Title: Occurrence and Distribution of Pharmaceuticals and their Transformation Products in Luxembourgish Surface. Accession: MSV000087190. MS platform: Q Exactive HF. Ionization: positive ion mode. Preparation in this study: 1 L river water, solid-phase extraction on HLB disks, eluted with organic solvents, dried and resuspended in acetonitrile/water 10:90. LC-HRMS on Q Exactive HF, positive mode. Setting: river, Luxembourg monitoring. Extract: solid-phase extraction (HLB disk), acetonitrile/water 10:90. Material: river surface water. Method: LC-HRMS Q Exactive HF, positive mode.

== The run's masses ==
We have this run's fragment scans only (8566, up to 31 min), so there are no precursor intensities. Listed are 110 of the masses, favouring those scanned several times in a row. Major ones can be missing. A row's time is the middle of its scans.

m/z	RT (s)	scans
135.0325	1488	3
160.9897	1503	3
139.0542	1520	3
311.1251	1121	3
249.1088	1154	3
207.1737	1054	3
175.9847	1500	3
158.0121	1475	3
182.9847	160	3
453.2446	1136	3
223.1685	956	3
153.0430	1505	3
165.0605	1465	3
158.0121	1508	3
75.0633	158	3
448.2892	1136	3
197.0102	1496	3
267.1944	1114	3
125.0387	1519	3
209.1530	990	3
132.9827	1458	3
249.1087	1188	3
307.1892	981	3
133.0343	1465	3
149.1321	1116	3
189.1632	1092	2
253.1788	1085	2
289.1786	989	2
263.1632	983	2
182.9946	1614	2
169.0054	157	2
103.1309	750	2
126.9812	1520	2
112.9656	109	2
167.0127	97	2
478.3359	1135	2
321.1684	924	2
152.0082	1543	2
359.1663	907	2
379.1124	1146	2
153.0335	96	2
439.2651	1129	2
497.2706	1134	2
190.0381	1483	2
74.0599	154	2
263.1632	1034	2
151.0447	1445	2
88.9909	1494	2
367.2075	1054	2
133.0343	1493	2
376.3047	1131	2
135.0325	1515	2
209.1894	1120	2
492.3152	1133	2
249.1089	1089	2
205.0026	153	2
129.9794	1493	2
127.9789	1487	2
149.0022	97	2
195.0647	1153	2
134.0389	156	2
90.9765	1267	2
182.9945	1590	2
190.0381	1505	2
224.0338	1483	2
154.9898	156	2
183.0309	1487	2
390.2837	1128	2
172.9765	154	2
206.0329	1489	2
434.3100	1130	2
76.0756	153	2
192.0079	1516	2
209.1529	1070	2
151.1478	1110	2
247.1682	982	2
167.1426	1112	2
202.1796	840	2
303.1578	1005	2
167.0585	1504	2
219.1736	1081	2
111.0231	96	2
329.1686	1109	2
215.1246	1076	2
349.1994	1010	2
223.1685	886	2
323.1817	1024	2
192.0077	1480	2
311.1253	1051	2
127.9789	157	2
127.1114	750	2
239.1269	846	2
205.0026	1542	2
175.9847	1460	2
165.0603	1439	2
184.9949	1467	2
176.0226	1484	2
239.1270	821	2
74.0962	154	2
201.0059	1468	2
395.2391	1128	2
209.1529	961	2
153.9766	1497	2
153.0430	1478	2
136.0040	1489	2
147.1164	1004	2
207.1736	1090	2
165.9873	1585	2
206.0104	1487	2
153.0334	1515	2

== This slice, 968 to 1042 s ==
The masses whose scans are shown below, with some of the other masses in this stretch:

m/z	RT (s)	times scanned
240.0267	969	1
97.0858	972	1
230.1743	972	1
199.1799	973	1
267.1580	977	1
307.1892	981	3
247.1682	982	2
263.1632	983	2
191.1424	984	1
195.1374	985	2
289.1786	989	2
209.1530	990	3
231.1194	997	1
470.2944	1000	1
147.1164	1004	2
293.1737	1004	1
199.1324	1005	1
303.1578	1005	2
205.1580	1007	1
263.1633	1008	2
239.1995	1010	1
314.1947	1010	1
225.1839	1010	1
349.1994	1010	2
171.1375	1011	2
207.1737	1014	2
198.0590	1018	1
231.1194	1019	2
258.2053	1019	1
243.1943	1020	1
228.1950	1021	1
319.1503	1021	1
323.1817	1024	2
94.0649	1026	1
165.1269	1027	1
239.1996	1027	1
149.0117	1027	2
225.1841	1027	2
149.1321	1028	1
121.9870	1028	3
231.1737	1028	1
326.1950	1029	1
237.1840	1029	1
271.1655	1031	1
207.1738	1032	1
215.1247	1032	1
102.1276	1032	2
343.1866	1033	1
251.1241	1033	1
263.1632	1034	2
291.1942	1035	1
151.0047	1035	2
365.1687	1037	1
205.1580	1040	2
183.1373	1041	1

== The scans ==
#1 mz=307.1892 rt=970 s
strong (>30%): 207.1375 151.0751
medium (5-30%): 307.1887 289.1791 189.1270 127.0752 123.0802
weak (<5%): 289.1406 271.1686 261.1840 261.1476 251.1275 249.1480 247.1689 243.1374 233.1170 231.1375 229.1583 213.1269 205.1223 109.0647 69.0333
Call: Ion formula C18H27O4+; adduct and structure open. Estimated probability 0.97.
Peak assignments:
- 109.0647 C7H9O+ (loss of C11H18O3)
- 123.0802 C8H11O+ (loss of C10H16O3)
- 127.0752 C7H11O2+ (loss of C11H16O2)
- 151.0751 C9H11O2+ (loss of C9H16O2)
- 189.1270 C13H17O+ (loss of C5H10O3)
- 207.1375 C13H19O2+ (loss of C5H8O2)
- 213.1269 C15H17O+
- 231.1375 C15H19O2+ (loss of C3H8O2)
- 249.1480 C15H21O3+ (loss of C3H6O)
- 289.1791 C18H25O3+ (loss of H2O)
- 307.1887 C18H27O4+ (precursor)

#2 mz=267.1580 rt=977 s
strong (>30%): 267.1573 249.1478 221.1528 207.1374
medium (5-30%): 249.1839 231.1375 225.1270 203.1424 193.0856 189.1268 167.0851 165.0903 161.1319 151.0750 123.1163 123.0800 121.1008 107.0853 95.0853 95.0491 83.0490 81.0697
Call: Ion formula C15H23O4+; adduct and structure open. Estimated probability 0.99.
Peak assignments:
- 81.0697 C6H9+ (loss of C9H14O4)
- 83.0490 C5H7O+ (loss of C10H16O3)
- 95.0491 C6H7O+ (loss of C9H16O3)
- 95.0853 C7H11+ (loss of C8H12O4)
- 107.0853 C8H11+ (loss of C7H12O4)
- 121.1008 C9H13+ (loss of C6H10O4)
- 123.0800 C8H11O+ (loss of C7H12O3)
- 123.1163 C9H15+ (loss of C6H8O4)
- 151.0750 C9H11O2+ (loss of C6H12O2)
- 161.1319 C12H17+ (loss of C3H6O4)
- 165.0903 C10H13O2+ (loss of C5H10O2)
- 167.0851 C13H11+
- 189.1268 C13H17O+ (loss of C2H6O3)
- 193.0856 C11H13O3+ (loss of C4H10O)
- 203.1424 C14H19O+ (loss of CH2O2 + H2O)
- 207.1374 C13H19O2+ (loss of C2H4O2)
- 221.1528 C14H21O2+ (loss of CH2O2)
- 231.1375 C15H19O2+ (loss of 2 H2O)
- 249.1478 C15H21O3+ (loss of H2O)
- 267.1573 C15H23O4+ (precursor)

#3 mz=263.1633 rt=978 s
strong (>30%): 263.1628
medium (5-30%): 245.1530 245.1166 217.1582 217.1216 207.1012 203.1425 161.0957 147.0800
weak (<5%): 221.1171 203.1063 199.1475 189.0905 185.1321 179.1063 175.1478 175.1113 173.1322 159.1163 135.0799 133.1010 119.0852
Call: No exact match. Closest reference: artemisinin, CC1CCC2C(C)C(=O)OC3OC4(C)CCC1C32OO4 ([M+H-H2O]+ 265.1434), shifted by -1.9793 (+CH2 -O). That gives C16H23O3+. Treat the relationship as a lead only.
Peak assignments:
- 119.0852 C9H11+ (loss of C7H12O3)
- 133.1010 C10H13+ (loss of C6H10O3)
- 135.0799 C9H11O+ (loss of C7H12O2)
- 147.0800 C10H11O+ (loss of C6H12O2)
- 159.1163 C12H15+ (loss of C4H8O3)
- 161.0957 C11H13O+ (loss of C5H10O2)
- 173.1322 C13H17+ (loss of C3H6O3)
- 175.1113 C12H15O+ (loss of C4H8O2)
- 175.1478 C13H19+ (loss of C3H4O3)
- 179.1063 C11H15O2+ (loss of C5H8O)
- 185.1321 C14H17+ (loss of C2H6O3)
- 189.0905 C12H13O2+ (loss of C4H10O)
- 199.1475 C15H19+ (loss of CH2O2 + H2O)
- 203.1425 C14H19O+ (loss of C2H4O2)
- 207.1012 C12H15O3+ (loss of C4H8)
- 217.1582 C15H21O+ (loss of CH2O2)
- 245.1530 C16H21O2+ (loss of H2O)
- 263.1628 C16H23O3+ (precursor)

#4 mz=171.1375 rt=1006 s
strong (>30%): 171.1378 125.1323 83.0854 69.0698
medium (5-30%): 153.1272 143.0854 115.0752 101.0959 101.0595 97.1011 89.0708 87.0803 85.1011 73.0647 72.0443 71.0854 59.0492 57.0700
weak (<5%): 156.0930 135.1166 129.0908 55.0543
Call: Ion formula C10H19O2+; adduct and structure open. Estimated probability 1.00.
Peak assignments:
- 55.0543 C4H7+ (loss of C6H12O2)
- 57.0700 C4H9+ (loss of C6H10O2)
- 59.0492 C3H7O+ (loss of C7H12O)
- 69.0698 C5H9+ (loss of C5H10O2)
- 71.0854 C5H11+ (loss of C5H8O2)
- 73.0647 C4H9O+ (loss of C6H10O)
- 83.0854 C6H11+ (loss of C4H8O2)
- 85.1011 C6H13+ (loss of C4H6O2)
- 87.0803 C5H11O+ (loss of C5H8O)
- 97.1011 C7H13+ (loss of C3H6O2)
- 101.0595 C5H9O2+ (loss of C5H10)
- 101.0959 C6H13O+ (loss of C4H6O)
- 115.0752 C6H11O2+ (loss of C4H8)
- 125.1323 C9H17+ (loss of CH2O2)
- 129.0908 C7H13O2+ (loss of C3H6)
- 135.1166 C10H15+ (loss of 2 H2O)
- 153.1272 C10H17O+ (loss of H2O)
- 171.1378 C10H19O2+ (precursor)

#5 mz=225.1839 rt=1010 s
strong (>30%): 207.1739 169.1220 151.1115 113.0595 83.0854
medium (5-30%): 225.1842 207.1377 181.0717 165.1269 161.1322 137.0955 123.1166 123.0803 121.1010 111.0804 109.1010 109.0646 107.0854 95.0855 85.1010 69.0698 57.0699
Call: Likely formula C14H24O2 ([M+H]+, ion C14H25O2+). Estimated probability 0.75.
Peak assignments:
- 57.0699 C4H9+ (loss of C10H16O2)
- 69.0698 C5H9+ (loss of C9H16O2)
- 83.0854 C6H11+ (loss of C8H14O2)
- 85.1010 C6H13+ (loss of C8H12O2)
- 95.0855 C7H11+ (loss of C7H14O2)
- 107.0854 C8H11+ (loss of C6H14O2)
- 109.0646 C7H9O+ (loss of C7H16O)
- 109.1010 C8H13+ (loss of C6H12O2)
- 111.0804 C7H11O+ (loss of C7H14O)
- 113.0595 C6H9O2+ (loss of C8H16)
- 121.1010 C9H13+ (loss of C5H12O2)
- 123.0803 C8H11O+ (loss of C6H14O)
- 123.1166 C9H15+ (loss of C5H10O2)
- 137.0955 C9H13O+ (loss of C5H12O)
- 151.1115 C10H15O+ (loss of C4H10O)
- 161.1322 C12H17+
- 165.1269 C11H17O+ (loss of C3H8O)
- 169.1220 C10H17O2+ (loss of C4H8)
- 207.1739 C14H23O+ (loss of H2O)
- 225.1842 C14H25O2+ (precursor)

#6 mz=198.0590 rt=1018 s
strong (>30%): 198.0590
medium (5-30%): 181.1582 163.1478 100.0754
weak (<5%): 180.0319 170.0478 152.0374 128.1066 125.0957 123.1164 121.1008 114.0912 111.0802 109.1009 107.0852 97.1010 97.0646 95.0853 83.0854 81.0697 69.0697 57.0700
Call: Low-mass fragments fit 111.0802 C7H11O+, 107.0852 C8H11+, 100.0754 C5H10NO+, 97.0646 C6H9O+, 95.0853 C7H11+, 83.0854 C6H11+, 81.0697 C6H9+, 69.0697 C5H9+, 57.0700 C4H9+. No confident formula. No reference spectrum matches.

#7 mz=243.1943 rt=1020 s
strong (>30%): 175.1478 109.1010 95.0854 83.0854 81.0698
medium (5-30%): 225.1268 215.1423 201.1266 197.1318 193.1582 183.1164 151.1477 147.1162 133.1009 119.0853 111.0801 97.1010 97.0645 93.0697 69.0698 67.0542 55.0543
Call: Ion formula probably C14H27O3+. Estimated probability 0.81.
Peak assignments:
- 55.0543 C4H7+ (loss of C10H20O3)
- 67.0542 C5H7+ (loss of C9H20O3)
- 69.0698 C5H9+ (loss of C9H18O3)
- 81.0698 C6H9+ (loss of C8H18O3)
- 83.0854 C6H11+ (loss of C8H16O3)
- 93.0697 C7H9+
- 95.0854 C7H11+ (loss of C7H16O3)
- 97.0645 C6H9O+ (loss of C8H18O2)
- 97.1010 C7H13+ (loss of C7H14O3)
- 109.1010 C8H13+ (loss of C6H14O3)
- 111.0801 C7H11O+ (loss of C7H16O2)
- 119.0853 C9H11+
- 133.1009 C10H13+
- 147.1162 C11H15+
- 151.1477 C11H19+ (loss of C3H8O3)
- 175.1478 C13H19+
- 193.1582 C13H21O+

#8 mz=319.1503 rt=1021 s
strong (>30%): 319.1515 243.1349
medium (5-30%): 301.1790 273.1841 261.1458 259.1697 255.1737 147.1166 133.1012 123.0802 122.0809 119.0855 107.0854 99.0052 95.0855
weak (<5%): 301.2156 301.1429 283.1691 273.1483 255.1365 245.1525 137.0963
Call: Ion formula probably C16H24NaO5+. Another ion of the same compound would help confirm this. Estimated probability 0.89.
Peak assignments:
- 95.0855 C7H11+
- 99.0052 C2H4NaO3+
- 107.0854 C8H11+
- 119.0855 C9H11+
- 123.0802 C8H11O+ (loss of C8H13NaO4)
- 133.1012 C10H13+ (loss of C6H11NaO5)
- 147.1166 C11H15+ (loss of C5H9NaO5)
- 243.1349 C14H20NaO2+ (loss of C2H4O3)
- 245.1525 C16H21O2+
- 261.1458 C14H22NaO3+ (loss of C2H2O2)
- 319.1515 C16H24NaO5+ (precursor)

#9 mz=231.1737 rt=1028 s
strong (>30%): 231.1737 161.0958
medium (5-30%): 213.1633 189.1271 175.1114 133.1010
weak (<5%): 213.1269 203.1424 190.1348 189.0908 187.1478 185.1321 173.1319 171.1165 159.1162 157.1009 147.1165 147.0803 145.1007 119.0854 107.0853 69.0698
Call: Ion formula C16H23O+; adduct and structure open. Estimated probability 0.99.
Peak assignments:
- 69.0698 C5H9+ (loss of C11H14O)
- 119.0854 C9H11+ (loss of C7H12O)
- 133.1010 C10H13+ (loss of C6H10O)
- 145.1007 C11H13+ (loss of C5H10O)
- 147.1165 C11H15+ (loss of C5H8O)
- 157.1009 C12H13+ (loss of C4H10O)
- 159.1162 C12H15+ (loss of C4H8O)
- 161.0958 C11H13O+ (loss of C5H10)
- 171.1165 C13H15+ (loss of C3H8O)
- 173.1319 C13H17+ (loss of C3H6O)
- 175.1114 C12H15O+ (loss of C4H8)
- 185.1321 C14H17+ (loss of C2H6O)
- 187.1478 C14H19+ (loss of C2H4O)
- 189.1271 C13H17O+ (loss of C3H6)
- 203.1424 C14H19O+ (loss of C2H4)
- 213.1633 C16H21+ (loss of H2O)
- 231.1737 C16H23O+ (precursor)

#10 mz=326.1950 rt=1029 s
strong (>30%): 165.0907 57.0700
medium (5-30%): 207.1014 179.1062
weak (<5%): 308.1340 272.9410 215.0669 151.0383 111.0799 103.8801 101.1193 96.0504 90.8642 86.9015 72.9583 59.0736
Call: Likely formula C17H24O5 ([M+NH4]+, ion C17H28NO5+). Estimated probability 0.77.
Peak assignments:
- 57.0700 C4H9+
- 151.0383 C8H7O3+ (loss of C9H21NO2)
- 165.0907 C10H13O2+ (loss of C7H15NO3)
- 179.1062 C11H15O2+ (loss of C6H13NO3)
- 207.1014 C12H15O3+ (loss of C5H13NO2)

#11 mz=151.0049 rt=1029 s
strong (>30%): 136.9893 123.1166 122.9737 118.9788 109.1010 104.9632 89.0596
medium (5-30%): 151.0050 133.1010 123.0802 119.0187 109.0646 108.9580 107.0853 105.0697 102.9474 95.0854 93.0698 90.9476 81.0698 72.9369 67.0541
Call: Likely inorganic or metal-containing ion. Estimated probability 0.80.

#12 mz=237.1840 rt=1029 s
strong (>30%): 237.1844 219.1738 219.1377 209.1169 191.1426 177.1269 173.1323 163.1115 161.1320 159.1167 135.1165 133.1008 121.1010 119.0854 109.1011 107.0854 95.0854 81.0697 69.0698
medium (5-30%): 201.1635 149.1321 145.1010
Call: Likely formula C15H24O2 ([M+H]+, ion C15H25O2+). Estimated probability 0.75.
Peak assignments:
- 69.0698 C5H9+ (loss of C10H16O2)
- 81.0697 C6H9+ (loss of C9H16O2)
- 95.0854 C7H11+ (loss of C8H14O2)
- 107.0854 C8H11+ (loss of C7H14O2)
- 109.1011 C8H13+ (loss of C7H12O2)
- 119.0854 C9H11+ (loss of C6H14O2)
- 121.1010 C9H13+ (loss of C6H12O2)
- 133.1008 C10H13+ (loss of C5H12O2)
- 135.1165 C10H15+ (loss of C5H10O2)
- 149.1321 C11H17+ (loss of C4H8O2)
- 159.1167 C12H15+
- 161.1320 C12H17+ (loss of C3H8O2)
- 163.1115 C11H15O+ (loss of C4H10O)
- 173.1323 C13H17+
- 177.1269 C12H17O+ (loss of C3H8O)
- 191.1426 C13H19O+ (loss of C2H6O)
- 201.1635 C15H21+ (loss of 2 H2O)
- 219.1738 C15H23O+ (loss of H2O)
- 237.1844 C15H25O2+ (precursor)

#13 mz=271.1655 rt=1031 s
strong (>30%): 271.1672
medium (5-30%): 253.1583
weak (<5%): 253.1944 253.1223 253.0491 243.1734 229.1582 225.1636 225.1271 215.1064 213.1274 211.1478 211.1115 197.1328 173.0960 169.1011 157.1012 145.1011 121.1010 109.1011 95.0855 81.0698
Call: Ion formula probably C16H24NaO2+. Another ion of the same compound would help confirm this. Estimated probability 0.63.
Peak assignments:
- 81.0698 C6H9+ (loss of C10H15NaO2)
- 95.0855 C7H11+ (loss of C9H13NaO2)
- 109.1011 C8H13+ (loss of C8H11NaO2)
- 121.1010 C9H13+ (loss of C7H11NaO2)
- 145.1011 C11H13+ (loss of C5H11NaO2)
- 157.1012 C12H13+
- 169.1011 C13H13+
- 173.0960 C12H13O+
- 197.1328 C15H17+
- 211.1478 C16H19+
- 229.1582 C16H21O+
- 271.1672 C16H24NaO2+ (precursor)

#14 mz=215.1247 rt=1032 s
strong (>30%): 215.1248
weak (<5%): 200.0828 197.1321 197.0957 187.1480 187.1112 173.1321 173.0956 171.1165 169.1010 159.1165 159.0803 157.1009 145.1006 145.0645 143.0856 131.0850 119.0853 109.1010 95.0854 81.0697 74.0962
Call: Low-mass fragments fit 74.0962 C4H12N+. No confident formula. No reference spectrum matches.

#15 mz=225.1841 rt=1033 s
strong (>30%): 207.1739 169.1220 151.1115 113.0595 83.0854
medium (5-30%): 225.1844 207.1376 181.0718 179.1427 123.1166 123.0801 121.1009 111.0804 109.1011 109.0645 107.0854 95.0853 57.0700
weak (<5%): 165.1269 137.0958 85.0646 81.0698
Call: Likely formula C14H24O2 ([M+H]+, ion C14H25O2+). Estimated probability 0.75.
Peak assignments:
- 57.0700 C4H9+ (loss of C10H16O2)
- 81.0698 C6H9+ (loss of C8H16O2)
- 83.0854 C6H11+ (loss of C8H14O2)
- 85.0646 C5H9O+ (loss of C9H16O)
- 95.0853 C7H11+ (loss of C7H14O2)
- 107.0854 C8H11+ (loss of C6H14O2)
- 109.0645 C7H9O+ (loss of C7H16O)
- 109.1011 C8H13+ (loss of C6H12O2)
- 111.0804 C7H11O+ (loss of C7H14O)
- 113.0595 C6H9O2+ (loss of C8H16)
- 121.1009 C9H13+ (loss of C5H12O2)
- 123.0801 C8H11O+ (loss of C6H14O)
- 123.1166 C9H15+ (loss of C5H10O2)
- 137.0958 C9H13O+ (loss of C5H12O)
- 151.1115 C10H15O+ (loss of C4H10O)
- 165.1269 C11H17O+ (loss of C3H8O)
- 169.1220 C10H17O2+ (loss of C4H8)
- 179.1427 C12H19O+ (loss of C2H6O)
- 207.1739 C14H23O+ (loss of H2O)
- 225.1844 C14H25O2+ (precursor)

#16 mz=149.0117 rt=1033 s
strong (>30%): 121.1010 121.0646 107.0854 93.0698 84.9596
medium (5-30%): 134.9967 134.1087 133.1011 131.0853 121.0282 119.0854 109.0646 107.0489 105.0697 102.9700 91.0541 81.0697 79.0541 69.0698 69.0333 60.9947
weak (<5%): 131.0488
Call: Precursor loses C2H6O to 102.9700. Low-mass fragments fit 69.0333 C4H5O+. No confident formula. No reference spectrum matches.

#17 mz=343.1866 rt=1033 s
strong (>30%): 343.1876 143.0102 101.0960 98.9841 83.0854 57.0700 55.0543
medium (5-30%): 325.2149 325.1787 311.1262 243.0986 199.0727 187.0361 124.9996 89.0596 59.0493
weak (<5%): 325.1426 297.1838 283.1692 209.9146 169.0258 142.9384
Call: Likely formula C14H31O7P ([M+H]+, ion C14H32O7P+). Estimated probability 0.95.
Peak assignments:
- 55.0543 C4H7+
- 57.0700 C4H9+
- 59.0493 C3H7O+
- 83.0854 C6H11+
- 89.0596 C4H9O2+
- 98.9841 H4O4P+
- 101.0960 C6H13O+
- 124.9996 C2H6O4P+
- 143.0102 C2H8O5P+
- 187.0361 C4H12O6P+ (loss of C10H20O)
- 199.0727 C6H16O5P+ (loss of C8H16O2)
- 243.0986 C8H20O6P+ (loss of C6H12O)
- 343.1876 C14H32O7P+ (precursor)

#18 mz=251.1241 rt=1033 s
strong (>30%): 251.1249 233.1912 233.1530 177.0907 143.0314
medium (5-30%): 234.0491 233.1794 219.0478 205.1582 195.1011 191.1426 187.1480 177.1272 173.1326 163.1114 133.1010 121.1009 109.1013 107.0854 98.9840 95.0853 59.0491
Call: Ion formula probably C12H20NaO4+. A better scan would help confirm this. Estimated probability 0.78.
Peak assignments:
- 59.0491 C3H7O+ (loss of C9H13NaO3)
- 95.0853 C7H11+ (loss of C5H9NaO4)
- 107.0854 C8H11+ (loss of C4H9NaO4)
- 109.1013 C8H13+ (loss of C4H7NaO4)
- 121.1009 C9H13+ (loss of C3H7NaO4)
- 133.1010 C10H13+
- 143.0314 C4H8NaO4+ (loss of C8H12)
- 163.1114 C11H15O+
- 177.0907 C11H13O2+
- 177.1272 C12H17O+
- 195.1011 C11H15O3+
- 251.1249 C12H20NaO4+ (precursor)

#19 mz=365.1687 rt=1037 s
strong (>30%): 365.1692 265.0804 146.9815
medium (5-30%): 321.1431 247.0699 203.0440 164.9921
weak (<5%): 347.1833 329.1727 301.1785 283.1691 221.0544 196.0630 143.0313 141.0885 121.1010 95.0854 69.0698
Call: Appears at about the same time as scan 17, and the two masses fit one molecule, C14H31O7P, as [M+H]+ there and [M+Na]+ here. Likely bis(2-butoxyethyl) 2-hydroxyethyl phosphate, CCCCOCCOP(=O)(OCCO)OCCOCCCC (C14H31O7P, [M+Na]+). Estimated probability 0.73. Likely class: Organic phosphoric acids and derivatives.
Structure candidates for C14H31O7P [M+Na]+, most likely first:
- bis(2-butoxyethyl) 2-hydroxyethyl phosphate, CCCCOCCOP(=O)(OCCO)OCCOCCCC 73%
- not listed 27%
Peak assignments:
- 141.0885 C6H14NaO2+
- 146.9815 C2H5NaO4P+
- 164.9921 C2H7NaO5P+
- 203.0440 C6H13NaO4P+ (loss of C8H18O3)
- 221.0544 C6H15NaO5P+ (loss of C8H16O2)
- 247.0699 C8H17NaO5P+ (loss of C6H14O2)
- 265.0804 C8H19NaO6P+ (loss of C6H12O)
- 321.1431 C12H27NaO6P+ (loss of C2H4O)
- 365.1692 C14H31NaO7P+ (precursor)

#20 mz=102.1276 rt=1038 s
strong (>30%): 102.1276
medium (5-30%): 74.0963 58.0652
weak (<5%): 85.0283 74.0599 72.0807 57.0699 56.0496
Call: Tentatively Triethylamine, CCN(CC)CC (C6H15N, [M+H]+). Estimated probability 0.55. Likely class: Organonitrogen compounds.
Structure candidates for C6H15N [M+H]+, most likely first:
- Triethylamine, CCN(CC)CC 55%
- not listed 45%
Peak assignments:
- 57.0699 C4H9+ (loss of C2H7N)
- 58.0652 C3H8N+ (loss of C3H8)
- 72.0807 C4H10N+ (loss of C2H6)
- 74.0963 C4H12N+ (loss of C2H4)
- 102.1276 C6H16N+ (precursor)

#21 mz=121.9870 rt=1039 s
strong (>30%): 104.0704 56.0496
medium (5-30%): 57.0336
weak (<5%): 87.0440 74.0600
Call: Likely inorganic or metal-containing ion. A better scan would help confirm this. Estimated probability 0.76.

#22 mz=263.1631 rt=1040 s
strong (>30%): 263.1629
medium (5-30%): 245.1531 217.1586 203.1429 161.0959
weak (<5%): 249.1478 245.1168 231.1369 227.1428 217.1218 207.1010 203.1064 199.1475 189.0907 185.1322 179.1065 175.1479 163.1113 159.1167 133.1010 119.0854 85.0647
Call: Ion formula C16H23O3+; adduct and structure open. Estimated probability 1.00.
Peak assignments:
- 85.0647 C5H9O+ (loss of C11H14O2)
- 119.0854 C9H11+ (loss of C7H12O3)
- 133.1010 C10H13+ (loss of C6H10O3)
- 159.1167 C12H15+ (loss of C4H8O3)
- 161.0959 C11H13O+ (loss of C5H10O2)
- 163.1113 C11H15O+ (loss of C5H8O2)
- 175.1479 C13H19+ (loss of C3H4O3)
- 179.1065 C11H15O2+ (loss of C5H8O)
- 185.1322 C14H17+ (loss of C2H6O3)
- 189.0907 C12H13O2+ (loss of C4H10O)
- 199.1475 C15H19+ (loss of CH2O2 + H2O)
- 203.1064 C13H15O2+ (loss of C3H8O)
- 203.1429 C14H19O+ (loss of C2H4O2)
- 207.1010 C12H15O3+ (loss of C4H8)
- 217.1218 C14H17O2+ (loss of C2H6O)
- 217.1586 C15H21O+ (loss of CH2O2)
- 227.1428 C16H19O+ (loss of 2 H2O)
- 231.1369 C15H19O2+ (loss of CH4O)
- 245.1531 C16H21O2+ (loss of H2O)
- 249.1478 C15H21O3+ (loss of CH2)
- 263.1629 C16H23O3+ (precursor)

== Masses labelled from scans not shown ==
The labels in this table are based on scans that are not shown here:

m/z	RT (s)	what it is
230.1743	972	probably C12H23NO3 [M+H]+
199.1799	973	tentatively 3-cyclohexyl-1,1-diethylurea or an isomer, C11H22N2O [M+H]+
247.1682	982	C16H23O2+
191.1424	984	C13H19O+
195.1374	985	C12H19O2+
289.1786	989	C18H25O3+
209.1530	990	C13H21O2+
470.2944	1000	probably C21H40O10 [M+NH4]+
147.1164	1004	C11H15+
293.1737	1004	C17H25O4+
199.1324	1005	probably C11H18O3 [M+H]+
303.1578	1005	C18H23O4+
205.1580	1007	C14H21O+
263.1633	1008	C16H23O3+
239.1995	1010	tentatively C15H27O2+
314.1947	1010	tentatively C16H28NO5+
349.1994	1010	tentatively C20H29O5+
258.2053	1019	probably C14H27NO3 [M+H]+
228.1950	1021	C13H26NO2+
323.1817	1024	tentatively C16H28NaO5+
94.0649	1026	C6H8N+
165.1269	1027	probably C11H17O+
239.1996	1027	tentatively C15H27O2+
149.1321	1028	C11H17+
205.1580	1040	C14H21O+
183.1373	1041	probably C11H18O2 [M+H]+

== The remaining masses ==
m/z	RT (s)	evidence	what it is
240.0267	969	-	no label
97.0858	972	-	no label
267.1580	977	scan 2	C15H23O4+
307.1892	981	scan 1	C18H27O4+
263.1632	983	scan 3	C16H23O3+
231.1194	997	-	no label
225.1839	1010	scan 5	probably C14H24O2 [M+H]+
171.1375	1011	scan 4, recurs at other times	C10H19O2+ (perhaps background, or a peak's tail)
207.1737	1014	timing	probably [M+H-H2O]+ of the molecule that gives 225.1839 (C14H24O2)
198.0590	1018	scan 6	no label
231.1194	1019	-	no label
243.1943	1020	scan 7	tentatively C14H27O3+
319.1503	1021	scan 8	tentatively C16H24NaO5+
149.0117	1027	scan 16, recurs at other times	no label (perhaps background, or a peak's tail)
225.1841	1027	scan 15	probably C14H24O2 [M+H]+
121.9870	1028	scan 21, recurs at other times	probably an inorganic or metal-containing ion (perhaps background, or a peak's tail)
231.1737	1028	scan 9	C16H23O+
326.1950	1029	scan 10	probably C17H24O5 [M+NH4]+
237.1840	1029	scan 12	probably C15H24O2 [M+H]+
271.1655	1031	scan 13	tentatively C16H24NaO2+
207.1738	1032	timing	probably [M+H-H2O]+ of the molecule that gives 225.1841 (C14H24O2)
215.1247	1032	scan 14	no label
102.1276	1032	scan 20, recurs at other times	tentatively Triethylamine, C6H15N [M+H]+, usually a lab contaminant (perhaps background, or a peak's tail)
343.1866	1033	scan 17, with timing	probably [M+H]+ of the molecule that gives 365.1687 (likely bis(2-butoxyethyl) 2-hydroxyethyl phosphate), usually a lab contaminant
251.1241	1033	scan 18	tentatively C12H20NaO4+
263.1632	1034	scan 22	C16H23O3+
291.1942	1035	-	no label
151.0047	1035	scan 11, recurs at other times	probably an inorganic or metal-containing ion (perhaps background, or a peak's tail)
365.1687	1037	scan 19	likely bis(2-butoxyethyl) 2-hydroxyethyl phosphate, C14H31O7P [M+Na]+, usually a lab contaminant

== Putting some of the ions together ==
- At 1010 s, 2 masses probably come from one molecule, C14H24O2: 225.1839 [M+H]+ and 207.1737 [M+H-H2O]+.
- At 1027 s, 2 masses probably come from one molecule, C14H24O2: 225.1841 [M+H]+ and 207.1738 [M+H-H2O]+.
- At 1037 s, 2 masses probably come from one molecule, likely bis(2-butoxyethyl) 2-hydroxyethyl phosphate (C14H31O7P), usually a lab contaminant: 365.1687 [M+Na]+ and 343.1866 [M+H]+.